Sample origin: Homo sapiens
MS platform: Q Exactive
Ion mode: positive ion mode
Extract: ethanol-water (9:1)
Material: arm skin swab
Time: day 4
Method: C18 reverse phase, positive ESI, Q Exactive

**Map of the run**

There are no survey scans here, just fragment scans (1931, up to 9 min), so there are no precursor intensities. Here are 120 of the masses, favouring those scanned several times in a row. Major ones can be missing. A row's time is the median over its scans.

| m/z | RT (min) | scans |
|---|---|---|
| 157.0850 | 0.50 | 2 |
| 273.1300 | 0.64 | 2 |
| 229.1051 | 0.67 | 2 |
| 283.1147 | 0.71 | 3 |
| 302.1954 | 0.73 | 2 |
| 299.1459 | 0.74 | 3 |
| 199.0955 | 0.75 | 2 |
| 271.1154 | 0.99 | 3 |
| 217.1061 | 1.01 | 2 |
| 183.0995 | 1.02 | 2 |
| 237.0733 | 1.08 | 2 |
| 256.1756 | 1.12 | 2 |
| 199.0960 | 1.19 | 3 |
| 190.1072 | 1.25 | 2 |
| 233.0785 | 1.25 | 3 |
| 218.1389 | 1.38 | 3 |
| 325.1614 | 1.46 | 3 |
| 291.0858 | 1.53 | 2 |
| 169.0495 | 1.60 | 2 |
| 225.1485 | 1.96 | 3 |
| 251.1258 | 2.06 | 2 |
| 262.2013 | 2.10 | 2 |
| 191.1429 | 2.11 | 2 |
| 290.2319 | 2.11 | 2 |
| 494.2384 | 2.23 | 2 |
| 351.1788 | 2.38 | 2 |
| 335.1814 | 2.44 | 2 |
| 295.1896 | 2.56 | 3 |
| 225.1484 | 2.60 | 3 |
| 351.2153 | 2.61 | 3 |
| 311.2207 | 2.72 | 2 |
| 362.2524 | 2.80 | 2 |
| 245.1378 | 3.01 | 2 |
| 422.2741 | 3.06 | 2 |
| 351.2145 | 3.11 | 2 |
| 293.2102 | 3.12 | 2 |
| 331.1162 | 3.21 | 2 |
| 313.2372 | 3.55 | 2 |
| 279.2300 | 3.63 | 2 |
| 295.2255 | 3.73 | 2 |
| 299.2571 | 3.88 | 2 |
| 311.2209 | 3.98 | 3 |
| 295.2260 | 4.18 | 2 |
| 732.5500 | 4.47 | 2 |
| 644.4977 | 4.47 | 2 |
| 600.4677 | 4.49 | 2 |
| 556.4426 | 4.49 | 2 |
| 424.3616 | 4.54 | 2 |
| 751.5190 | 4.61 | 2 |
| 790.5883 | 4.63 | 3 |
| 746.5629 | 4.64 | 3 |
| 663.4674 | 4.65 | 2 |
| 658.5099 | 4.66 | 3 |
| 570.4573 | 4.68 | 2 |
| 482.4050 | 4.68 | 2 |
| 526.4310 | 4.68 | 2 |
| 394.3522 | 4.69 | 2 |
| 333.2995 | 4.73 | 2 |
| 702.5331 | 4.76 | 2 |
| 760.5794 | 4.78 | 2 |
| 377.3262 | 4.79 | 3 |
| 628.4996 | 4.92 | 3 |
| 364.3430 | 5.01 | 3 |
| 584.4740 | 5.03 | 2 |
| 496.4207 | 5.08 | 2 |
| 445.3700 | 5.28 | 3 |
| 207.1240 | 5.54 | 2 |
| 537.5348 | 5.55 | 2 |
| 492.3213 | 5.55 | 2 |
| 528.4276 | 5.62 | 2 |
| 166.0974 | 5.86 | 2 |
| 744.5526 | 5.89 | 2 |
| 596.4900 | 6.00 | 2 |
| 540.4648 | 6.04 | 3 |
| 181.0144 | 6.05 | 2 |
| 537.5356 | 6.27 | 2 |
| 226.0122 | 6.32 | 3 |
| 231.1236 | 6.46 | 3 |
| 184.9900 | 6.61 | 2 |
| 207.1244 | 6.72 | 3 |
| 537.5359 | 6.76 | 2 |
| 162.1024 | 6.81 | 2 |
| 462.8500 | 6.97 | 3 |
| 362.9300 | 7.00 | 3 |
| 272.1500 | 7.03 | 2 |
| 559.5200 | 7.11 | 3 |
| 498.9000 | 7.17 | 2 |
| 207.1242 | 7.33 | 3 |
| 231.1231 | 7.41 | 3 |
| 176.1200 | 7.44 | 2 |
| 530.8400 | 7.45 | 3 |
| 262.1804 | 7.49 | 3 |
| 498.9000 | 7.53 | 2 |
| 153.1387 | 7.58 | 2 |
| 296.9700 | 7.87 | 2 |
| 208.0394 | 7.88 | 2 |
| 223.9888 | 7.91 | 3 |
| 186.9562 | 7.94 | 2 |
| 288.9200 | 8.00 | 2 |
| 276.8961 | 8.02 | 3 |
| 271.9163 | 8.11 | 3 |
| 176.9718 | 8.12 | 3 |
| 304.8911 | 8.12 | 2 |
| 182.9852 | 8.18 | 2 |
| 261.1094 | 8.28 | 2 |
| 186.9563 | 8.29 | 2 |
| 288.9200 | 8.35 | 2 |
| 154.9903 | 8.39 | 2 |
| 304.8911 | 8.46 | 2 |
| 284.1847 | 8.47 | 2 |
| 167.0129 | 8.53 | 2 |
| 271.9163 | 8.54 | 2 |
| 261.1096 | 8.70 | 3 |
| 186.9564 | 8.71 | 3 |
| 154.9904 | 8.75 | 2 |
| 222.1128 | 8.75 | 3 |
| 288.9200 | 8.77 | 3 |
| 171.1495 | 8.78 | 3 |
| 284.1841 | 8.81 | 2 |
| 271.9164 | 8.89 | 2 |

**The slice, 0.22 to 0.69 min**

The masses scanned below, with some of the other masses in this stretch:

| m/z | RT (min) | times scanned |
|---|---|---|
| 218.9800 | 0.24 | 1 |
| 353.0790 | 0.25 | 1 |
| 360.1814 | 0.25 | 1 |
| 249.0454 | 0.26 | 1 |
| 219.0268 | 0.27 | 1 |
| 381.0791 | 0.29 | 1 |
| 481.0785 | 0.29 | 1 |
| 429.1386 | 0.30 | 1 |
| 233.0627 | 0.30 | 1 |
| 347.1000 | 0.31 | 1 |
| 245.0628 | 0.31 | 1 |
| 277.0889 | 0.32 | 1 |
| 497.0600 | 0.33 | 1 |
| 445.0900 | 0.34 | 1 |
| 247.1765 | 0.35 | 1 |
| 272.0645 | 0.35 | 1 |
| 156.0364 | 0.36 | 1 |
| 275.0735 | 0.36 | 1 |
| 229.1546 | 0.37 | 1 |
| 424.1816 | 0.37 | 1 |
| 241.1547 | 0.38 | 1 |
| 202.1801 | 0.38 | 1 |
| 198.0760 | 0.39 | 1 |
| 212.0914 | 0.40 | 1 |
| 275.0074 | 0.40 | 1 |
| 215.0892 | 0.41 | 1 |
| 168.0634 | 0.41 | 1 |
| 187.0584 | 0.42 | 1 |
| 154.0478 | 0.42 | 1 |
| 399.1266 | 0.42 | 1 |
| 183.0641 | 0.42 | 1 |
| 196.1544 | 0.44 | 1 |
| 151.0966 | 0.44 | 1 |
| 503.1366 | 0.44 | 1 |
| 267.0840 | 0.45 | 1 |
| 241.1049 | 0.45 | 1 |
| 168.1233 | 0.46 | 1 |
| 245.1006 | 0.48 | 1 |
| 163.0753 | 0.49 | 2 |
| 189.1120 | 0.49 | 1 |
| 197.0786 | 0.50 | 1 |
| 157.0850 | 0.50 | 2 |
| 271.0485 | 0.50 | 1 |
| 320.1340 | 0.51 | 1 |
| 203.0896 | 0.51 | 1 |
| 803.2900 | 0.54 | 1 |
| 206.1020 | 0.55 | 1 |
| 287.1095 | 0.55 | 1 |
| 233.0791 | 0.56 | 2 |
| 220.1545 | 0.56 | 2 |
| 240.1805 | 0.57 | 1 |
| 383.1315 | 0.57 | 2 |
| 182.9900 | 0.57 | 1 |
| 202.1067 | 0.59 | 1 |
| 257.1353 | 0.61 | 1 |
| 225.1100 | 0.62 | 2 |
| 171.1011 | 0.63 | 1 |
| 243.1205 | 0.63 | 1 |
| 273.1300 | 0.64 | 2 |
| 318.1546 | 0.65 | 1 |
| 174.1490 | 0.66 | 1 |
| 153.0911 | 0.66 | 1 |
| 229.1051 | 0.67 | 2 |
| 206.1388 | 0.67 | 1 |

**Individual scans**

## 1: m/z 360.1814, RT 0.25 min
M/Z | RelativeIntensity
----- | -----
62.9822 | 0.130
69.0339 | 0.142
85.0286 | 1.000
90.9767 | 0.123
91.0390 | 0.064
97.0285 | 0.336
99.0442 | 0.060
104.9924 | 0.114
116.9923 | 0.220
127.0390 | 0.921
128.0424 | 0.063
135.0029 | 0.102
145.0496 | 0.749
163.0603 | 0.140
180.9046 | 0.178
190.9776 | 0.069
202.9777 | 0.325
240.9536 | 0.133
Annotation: Tentatively Di(propylene glycol) dibenzoate, CC(COCC(C)OC(=O)c1ccccc1)OC(=O)c1ccccc1 or a related isomer (C20H22O5, [M+NH4]+). Confidence 0.61. Class: Benzene and substituted derivatives. A better scan would help confirm this.
Possible structures for C20H22O5 [M+NH4]+ (probability):
  Di(propylene glycol) dibenzoate, CC(COCC(C)OC(=O)c1ccccc1)OC(=O)c1ccccc1 29%
  2-(2-benzoyloxypropoxy)propyl benzoate, CC(COC(=O)c1ccccc1)OCC(C)OC(=O)c1ccccc1 15%
  2-(1-benzoyloxypropan-2-yloxy)propyl benzoate, CC(COC(=O)c1ccccc1)OC(C)COC(=O)c1ccccc1 8%
  3-(3-benzoyloxypropoxy)propyl benzoate, O=C(OCCCOCCCOC(=O)c1ccccc1)c1ccccc1 4%
  none of these 44%

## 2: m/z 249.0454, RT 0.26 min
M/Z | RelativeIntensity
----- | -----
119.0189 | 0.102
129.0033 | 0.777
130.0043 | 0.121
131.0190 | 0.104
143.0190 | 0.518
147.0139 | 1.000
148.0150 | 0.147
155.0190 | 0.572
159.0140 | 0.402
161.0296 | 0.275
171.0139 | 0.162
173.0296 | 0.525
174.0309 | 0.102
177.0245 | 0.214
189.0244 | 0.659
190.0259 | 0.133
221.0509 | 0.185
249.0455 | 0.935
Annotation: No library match. No confident formula. Mass differences fit CO to 221.0509, C2H4O2 to 189.0244.

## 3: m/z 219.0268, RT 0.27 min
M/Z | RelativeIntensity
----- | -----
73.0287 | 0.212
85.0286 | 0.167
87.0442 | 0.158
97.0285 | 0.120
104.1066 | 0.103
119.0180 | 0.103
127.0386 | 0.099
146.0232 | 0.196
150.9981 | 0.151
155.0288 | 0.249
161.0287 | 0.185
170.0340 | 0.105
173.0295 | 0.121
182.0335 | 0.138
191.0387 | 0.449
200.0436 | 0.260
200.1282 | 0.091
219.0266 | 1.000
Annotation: Tentative composition C6H12KO6+. A better scan would help confirm this.

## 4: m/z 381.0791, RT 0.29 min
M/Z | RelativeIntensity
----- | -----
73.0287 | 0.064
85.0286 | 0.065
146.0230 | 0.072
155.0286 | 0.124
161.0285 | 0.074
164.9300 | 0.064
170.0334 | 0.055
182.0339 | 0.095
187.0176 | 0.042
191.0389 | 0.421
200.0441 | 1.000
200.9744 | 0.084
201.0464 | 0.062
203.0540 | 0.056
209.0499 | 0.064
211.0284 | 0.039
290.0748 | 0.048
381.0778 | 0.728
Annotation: Tentative composition C12H22KO11+. A better scan would help confirm this. Confidence 0.76.

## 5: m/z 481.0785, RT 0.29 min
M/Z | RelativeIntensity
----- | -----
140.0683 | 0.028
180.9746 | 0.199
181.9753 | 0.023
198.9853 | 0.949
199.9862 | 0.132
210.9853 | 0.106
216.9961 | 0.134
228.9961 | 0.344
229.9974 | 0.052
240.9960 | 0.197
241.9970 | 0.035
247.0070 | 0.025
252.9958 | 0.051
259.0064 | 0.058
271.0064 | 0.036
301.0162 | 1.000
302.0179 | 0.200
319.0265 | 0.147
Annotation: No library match. No confident formula. Mass differences fit C6H10O5 to 319.0265, C6H12O6 to 301.0162.

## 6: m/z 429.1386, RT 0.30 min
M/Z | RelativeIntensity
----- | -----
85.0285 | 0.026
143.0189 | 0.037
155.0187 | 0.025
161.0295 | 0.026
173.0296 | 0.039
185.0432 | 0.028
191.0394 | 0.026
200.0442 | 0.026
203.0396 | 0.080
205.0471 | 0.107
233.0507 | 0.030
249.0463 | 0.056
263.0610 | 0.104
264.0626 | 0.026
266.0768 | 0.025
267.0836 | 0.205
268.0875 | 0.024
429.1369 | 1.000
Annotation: Tentatively COc1cc(C(O)C(O)CO)cc(OC)c1OC1OC(CO)C(O)C(O)C1O or a related isomer (C17H26O11, [M+Na]+). A better scan would help confirm this. Confidence 0.57.

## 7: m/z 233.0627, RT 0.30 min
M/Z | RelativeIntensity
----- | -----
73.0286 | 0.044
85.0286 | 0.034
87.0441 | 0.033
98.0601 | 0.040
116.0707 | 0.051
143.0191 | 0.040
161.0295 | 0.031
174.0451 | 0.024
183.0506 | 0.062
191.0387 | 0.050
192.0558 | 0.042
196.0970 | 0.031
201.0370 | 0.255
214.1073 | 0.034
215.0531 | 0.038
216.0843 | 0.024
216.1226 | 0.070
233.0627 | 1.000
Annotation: Likely formula C7H14O7 ([M+Na]+, ion C7H14NaO7+). A better scan would help confirm this. Confidence 0.92.

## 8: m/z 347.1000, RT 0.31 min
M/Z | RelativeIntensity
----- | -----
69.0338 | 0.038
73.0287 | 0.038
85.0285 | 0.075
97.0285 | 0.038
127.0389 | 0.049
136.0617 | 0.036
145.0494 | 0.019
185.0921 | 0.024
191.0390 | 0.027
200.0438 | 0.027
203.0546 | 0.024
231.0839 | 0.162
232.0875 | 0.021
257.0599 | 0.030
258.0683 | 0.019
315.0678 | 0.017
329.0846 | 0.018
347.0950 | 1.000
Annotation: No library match. No confident formula. Small ions: 85.0285 C4H5O2+, 73.0287 C3H5O2+, 69.0338 C4H5O+.

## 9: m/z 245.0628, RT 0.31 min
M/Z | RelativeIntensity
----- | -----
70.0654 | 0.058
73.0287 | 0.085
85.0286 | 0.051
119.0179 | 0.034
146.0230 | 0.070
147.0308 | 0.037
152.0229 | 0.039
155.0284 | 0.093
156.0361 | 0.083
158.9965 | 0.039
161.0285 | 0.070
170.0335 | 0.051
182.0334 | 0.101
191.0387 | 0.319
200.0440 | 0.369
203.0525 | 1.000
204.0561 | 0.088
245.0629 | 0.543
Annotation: Likely formula C8H14O7 ([M+Na]+, ion C8H14NaO7+). A better scan would help confirm this. Confidence 0.80.

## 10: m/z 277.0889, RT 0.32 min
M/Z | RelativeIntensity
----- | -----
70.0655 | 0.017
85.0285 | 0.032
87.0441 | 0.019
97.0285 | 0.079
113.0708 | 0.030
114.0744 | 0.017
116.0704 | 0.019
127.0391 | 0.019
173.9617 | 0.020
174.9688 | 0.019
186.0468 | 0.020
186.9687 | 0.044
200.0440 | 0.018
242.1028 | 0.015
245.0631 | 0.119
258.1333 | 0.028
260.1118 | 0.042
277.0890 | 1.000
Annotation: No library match. No confident formula. Mass differences fit CH4O to 245.0631. Small ions: 116.0704 C5H10NO2+, 113.0708 C5H9N2O+, 87.0441 C4H7O2+, 85.0285 C4H5O2+, 70.0655 C4H8N+.

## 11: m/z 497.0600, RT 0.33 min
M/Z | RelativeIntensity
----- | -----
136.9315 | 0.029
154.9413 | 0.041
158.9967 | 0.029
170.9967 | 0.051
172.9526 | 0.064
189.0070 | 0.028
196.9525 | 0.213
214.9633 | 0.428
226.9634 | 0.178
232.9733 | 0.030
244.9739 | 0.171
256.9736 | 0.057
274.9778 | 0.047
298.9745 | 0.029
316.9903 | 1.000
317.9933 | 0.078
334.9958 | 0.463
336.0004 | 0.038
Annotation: Reads as inorganic or metal-containing ion. Confidence 0.80.

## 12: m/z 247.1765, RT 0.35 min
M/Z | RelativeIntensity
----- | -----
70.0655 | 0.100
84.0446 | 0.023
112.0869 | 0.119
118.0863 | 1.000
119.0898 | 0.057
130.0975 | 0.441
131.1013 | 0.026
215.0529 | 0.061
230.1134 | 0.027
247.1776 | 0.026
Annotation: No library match. Candidate ion formulas, none certain: C10H23N4O3+ 0.14. Small ions: 118.0863 C5H12NO2+, 70.0655 C4H8N+.

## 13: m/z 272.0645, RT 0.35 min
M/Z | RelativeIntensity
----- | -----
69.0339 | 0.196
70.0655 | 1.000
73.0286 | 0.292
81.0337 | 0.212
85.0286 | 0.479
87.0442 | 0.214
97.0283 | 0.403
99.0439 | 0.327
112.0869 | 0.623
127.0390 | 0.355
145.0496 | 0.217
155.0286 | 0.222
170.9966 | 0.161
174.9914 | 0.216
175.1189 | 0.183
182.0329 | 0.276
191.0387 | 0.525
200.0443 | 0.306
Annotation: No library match. No confident formula. Small ions: 87.0442 C4H7O2+, 85.0286 C4H5O2+, 73.0286 C3H5O2+, 70.0655 C4H8N+, 69.0339 C4H5O+. Possible markers: 70.0655 (proline immonium).

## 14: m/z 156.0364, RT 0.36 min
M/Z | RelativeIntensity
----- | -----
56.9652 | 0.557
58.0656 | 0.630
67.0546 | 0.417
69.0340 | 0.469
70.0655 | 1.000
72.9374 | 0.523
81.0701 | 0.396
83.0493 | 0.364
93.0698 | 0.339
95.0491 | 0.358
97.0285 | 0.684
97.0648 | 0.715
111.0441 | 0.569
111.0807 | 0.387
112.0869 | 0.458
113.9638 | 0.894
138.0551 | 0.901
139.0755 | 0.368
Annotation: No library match. No confident formula.

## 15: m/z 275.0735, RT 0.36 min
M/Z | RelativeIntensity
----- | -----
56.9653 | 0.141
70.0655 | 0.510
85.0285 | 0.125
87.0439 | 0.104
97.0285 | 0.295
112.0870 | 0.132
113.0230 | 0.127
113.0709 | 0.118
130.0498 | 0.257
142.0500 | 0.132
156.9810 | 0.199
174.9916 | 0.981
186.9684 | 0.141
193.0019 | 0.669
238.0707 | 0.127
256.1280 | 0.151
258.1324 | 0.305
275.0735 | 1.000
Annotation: Tentative composition C10H12N4NaO4+. A better scan would help confirm this. Confidence 0.58.
Possible structures for C10H12N4O4 [M+Na]+ (probability):
  Deoxyinosine, O=c1[nH]cnc2c1ncn2C1CC(O)C(CO)O1 31%
  none of these 69%

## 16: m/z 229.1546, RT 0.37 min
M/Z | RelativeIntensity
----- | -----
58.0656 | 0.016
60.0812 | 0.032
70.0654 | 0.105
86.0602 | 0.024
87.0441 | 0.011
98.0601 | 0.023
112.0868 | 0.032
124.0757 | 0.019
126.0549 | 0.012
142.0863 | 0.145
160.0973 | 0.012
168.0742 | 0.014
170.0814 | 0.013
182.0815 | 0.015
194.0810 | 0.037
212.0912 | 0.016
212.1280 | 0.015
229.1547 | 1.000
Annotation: [M]+ of C11H21N2O3, probably Tmap, CC(C(=O)N1CCCC1C(=O)[O-])[N+](C)(C)C. Confidence 0.77.
Possible structures for C11H20N2O3 [M]+ (probability):
  Tmap, CC(C(=O)N1CCCC1C(=O)[O-])[N+](C)(C)C 77%
  none of these 23%

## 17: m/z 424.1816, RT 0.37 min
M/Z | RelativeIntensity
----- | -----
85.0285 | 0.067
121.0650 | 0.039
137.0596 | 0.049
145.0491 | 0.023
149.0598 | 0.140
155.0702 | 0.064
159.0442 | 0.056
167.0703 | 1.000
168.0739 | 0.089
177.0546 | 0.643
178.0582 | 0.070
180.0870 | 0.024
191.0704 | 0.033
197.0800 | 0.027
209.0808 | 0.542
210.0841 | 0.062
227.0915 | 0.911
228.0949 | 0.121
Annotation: Comes out with scan 6, and the two masses fit one molecule, C17H26O11, as [M+Na]+ there and [M+NH4]+ here. The ion is then C17H30NO11+.
Possible structures for C17H26O11 [M+NH4]+ (probability):
  COc1cc(C(O)C(O)CO)cc(OC)c1OC1OC(CO)C(O)C(O)C1O 15%
  COc1cc(C(O)C(CO)OC2OC(CO)C(O)C(O)C2O)cc(OC)c1O 13%
  COc1cc(C(OC2OC(CO)C(O)C(O)C2O)C(O)CO)cc(OC)c1O 12%
  COc1cc(C(O)C(O)COC2OC(CO)C(O)C(O)C2O)cc(OC)c1O 3%
  none of these 57%

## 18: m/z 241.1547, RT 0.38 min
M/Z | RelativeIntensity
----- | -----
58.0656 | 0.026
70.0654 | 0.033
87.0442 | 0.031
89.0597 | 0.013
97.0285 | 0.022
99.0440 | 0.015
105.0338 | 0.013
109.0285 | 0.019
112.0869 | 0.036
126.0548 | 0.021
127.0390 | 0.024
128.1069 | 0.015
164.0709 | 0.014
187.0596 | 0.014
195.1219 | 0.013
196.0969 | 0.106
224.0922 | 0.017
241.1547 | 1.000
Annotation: Peaks explained: 196.0969 C10H14NO3+, 87.0442 C4H7O2+, 70.0654 C4H8N+, 58.0656 C3H8N+. Tentative composition C12H21N2O3+. Confidence 0.76.

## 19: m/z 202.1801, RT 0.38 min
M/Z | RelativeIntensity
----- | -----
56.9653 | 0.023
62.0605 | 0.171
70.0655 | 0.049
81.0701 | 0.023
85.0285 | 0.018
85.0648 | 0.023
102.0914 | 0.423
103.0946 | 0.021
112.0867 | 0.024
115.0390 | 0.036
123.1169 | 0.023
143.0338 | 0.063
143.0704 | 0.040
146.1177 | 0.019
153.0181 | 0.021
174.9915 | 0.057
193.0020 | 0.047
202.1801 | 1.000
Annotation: Likely formula C11H23NO2 ([M+H]+, ion C11H24NO2+). Confidence 0.82.
Possible structures for C11H23NO2 [M+H]+ (probability):
  4-Hydroxy-1-(2-hydroxyethyl)-2,2,6,6-tetramethylpiperidine, CC1(C)CC(O)CC(C)(C)N1CCO 15%
  none of these 85%

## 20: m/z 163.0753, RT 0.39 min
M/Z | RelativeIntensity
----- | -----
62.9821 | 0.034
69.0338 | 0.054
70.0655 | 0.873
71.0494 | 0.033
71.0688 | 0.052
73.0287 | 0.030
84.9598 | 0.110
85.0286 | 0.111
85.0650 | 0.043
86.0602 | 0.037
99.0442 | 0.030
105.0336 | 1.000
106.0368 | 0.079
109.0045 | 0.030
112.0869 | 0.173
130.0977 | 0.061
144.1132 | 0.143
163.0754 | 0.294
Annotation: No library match. No confident formula. Mass differences fit C6H6 to 85.0286. Small ions: 85.0286 C4H5O2+, 70.0655 C4H8N+, 69.0338 C4H5O+. Possible markers: 70.0655 (proline immonium).

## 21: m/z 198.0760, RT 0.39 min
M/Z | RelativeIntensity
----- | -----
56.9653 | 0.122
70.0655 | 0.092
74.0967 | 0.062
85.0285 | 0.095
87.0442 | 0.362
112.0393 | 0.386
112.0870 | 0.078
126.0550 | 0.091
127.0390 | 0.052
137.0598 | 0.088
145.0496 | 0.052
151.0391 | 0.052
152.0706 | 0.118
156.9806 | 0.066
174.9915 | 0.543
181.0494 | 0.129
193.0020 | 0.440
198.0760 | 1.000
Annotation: Probably not a sample metabolite as such: calcium adduct ion, CaC3H16N3O4+. Confidence 0.56.

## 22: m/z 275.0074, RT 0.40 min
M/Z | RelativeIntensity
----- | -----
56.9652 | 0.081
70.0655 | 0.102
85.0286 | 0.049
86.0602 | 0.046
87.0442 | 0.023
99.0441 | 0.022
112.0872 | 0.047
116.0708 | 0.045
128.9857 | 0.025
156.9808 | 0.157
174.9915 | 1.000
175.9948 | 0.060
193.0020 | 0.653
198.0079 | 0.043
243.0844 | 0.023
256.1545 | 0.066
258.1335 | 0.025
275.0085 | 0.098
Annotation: Reads as metal adduct ion. Confidence 0.89.

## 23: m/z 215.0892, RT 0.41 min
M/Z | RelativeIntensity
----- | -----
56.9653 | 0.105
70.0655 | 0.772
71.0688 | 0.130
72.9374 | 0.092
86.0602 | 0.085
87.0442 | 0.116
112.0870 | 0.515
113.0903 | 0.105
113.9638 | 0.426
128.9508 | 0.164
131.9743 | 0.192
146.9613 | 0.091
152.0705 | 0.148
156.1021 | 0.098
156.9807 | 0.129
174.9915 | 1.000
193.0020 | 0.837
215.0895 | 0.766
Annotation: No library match. No confident formula. Small ions: 87.0442 C4H7O2+, 86.0602 C4H8NO+, 70.0655 C4H8N+. Possible markers: 70.0655 (proline immonium).

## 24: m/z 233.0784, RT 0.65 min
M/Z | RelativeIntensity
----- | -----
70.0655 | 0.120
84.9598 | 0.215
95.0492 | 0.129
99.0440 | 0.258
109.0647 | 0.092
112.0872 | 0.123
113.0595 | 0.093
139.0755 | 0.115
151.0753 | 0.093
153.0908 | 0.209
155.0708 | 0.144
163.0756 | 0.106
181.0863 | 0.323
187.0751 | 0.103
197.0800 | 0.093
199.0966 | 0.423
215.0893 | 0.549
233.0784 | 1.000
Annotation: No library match. No confident formula. Small ions: 155.0708 C8H11O3+, 70.0655 C4H8N+. Possible markers: 70.0655 (proline immonium).

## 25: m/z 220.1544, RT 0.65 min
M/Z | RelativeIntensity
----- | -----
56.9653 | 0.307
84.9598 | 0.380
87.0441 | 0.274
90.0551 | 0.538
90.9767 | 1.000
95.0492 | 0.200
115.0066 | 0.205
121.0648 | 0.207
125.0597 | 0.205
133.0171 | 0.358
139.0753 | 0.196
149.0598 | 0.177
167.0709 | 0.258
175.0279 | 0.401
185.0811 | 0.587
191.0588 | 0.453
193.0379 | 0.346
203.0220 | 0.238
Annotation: Tentative composition C10H22NO4+. A better scan would help confirm this. Much of the strong signal is not assigned to this ion.

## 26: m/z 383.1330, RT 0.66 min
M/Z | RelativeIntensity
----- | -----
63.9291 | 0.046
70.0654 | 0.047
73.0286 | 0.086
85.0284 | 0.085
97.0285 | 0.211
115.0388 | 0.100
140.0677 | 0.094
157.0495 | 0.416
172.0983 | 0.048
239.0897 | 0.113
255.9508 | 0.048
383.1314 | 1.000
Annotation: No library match. No confident formula. Small ions: 115.0388 C5H7O3+, 85.0284 C4H5O2+, 73.0286 C3H5O2+, 70.0654 C4H8N+.

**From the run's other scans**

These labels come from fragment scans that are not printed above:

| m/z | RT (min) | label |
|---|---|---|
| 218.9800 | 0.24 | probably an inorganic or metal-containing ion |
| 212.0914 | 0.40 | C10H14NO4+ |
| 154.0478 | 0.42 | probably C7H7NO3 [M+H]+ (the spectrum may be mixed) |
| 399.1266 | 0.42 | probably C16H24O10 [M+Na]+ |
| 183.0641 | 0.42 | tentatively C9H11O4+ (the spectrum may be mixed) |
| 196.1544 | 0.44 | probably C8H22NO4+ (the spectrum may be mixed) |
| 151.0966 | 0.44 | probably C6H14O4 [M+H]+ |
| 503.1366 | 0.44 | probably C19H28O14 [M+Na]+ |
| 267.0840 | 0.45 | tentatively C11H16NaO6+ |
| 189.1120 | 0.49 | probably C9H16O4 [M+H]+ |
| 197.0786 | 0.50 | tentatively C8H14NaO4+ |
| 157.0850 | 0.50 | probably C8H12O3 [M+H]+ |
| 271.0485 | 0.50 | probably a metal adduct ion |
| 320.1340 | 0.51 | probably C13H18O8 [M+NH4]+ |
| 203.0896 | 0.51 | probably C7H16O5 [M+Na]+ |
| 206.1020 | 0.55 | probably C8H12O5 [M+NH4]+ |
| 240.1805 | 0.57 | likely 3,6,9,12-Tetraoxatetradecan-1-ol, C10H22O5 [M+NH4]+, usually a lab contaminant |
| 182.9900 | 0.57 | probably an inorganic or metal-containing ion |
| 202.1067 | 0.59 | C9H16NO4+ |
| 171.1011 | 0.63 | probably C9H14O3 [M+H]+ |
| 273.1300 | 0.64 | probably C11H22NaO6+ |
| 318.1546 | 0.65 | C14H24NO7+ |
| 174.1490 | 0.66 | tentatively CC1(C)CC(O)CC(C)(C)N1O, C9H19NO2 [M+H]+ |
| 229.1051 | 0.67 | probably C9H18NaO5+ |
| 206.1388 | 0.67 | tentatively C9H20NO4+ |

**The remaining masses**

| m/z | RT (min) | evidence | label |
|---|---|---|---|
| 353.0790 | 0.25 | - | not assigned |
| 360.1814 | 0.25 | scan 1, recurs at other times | tentatively Di(propylene glycol) dibenzoate or an isomer, C20H22O5 [M+NH4]+, usually a lab contaminant (perhaps background, or a peak's tail) |
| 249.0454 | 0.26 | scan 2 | not assigned |
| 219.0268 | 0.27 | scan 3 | tentatively C6H12KO6+ |
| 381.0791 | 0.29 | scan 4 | tentatively C12H22KO11+ |
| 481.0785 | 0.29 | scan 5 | not assigned |
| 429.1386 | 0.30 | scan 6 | tentatively COc1cc(C(O)C(O)CO)cc(OC)c1OC1OC(CO)C(O)C(O)C1O or an isomer, C17H26O11 [M+Na]+ |
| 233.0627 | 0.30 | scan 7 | probably C7H14O7 [M+Na]+ |
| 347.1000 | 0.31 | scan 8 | not assigned |
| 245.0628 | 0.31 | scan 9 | probably C8H14O7 [M+Na]+ |
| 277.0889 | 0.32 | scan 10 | not assigned |
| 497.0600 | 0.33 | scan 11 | probably an inorganic or metal-containing ion |
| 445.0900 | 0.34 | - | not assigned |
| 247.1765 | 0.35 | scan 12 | not assigned |
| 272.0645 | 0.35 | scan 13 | not assigned |
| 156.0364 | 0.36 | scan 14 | not assigned |
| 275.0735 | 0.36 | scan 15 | tentatively C10H12N4NaO4+ |
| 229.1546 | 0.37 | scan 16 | likely Tmap, C11H21N2O3 [M]+ |
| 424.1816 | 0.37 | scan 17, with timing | probably [M+NH4]+ of the molecule that gives 429.1386 (C17H26O11) |
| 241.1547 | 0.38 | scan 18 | tentatively C12H21N2O3+ |
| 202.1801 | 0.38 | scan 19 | probably C11H23NO2 [M+H]+ |
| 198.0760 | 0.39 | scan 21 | probably a calcium adduct ion |
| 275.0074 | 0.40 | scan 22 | probably a metal adduct ion |
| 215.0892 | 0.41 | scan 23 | not assigned |
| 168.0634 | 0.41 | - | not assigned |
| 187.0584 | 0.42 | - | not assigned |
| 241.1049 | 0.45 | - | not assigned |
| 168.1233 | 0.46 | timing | probably [M+NH4]+ of the molecule that gives 151.0966 (C6H14O4) |
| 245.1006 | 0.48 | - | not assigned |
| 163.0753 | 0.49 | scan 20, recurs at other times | not assigned (perhaps background, or a peak's tail) |
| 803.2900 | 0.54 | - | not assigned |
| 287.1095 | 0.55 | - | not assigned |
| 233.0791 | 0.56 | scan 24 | not assigned |
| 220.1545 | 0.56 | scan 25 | tentatively C10H22NO4+ (the spectrum may be mixed) |
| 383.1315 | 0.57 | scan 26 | not assigned |
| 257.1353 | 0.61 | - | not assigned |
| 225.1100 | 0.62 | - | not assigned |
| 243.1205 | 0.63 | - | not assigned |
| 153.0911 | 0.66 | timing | probably [M+H-H2O]+ of the molecule that gives 171.1011 (C9H14O3) |

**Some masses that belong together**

- At 0.30 min, 2 masses probably come from one molecule, tentatively COc1cc(C(O)C(O)CO)cc(OC)c1OC1OC(CO)C(O)C(O)C1O or an isomer (C17H26O11): 429.1386 [M+Na]+ and 424.1816 [M+NH4]+.
- At 0.44 min, 2 masses probably come from one molecule, C6H14O4: 151.0966 [M+H]+ and 168.1233 [M+NH4]+.
- At 0.63 min, 2 masses probably come from one molecule, C9H14O3: 171.1011 [M+H]+ and 153.0911 [M+H-H2O]+.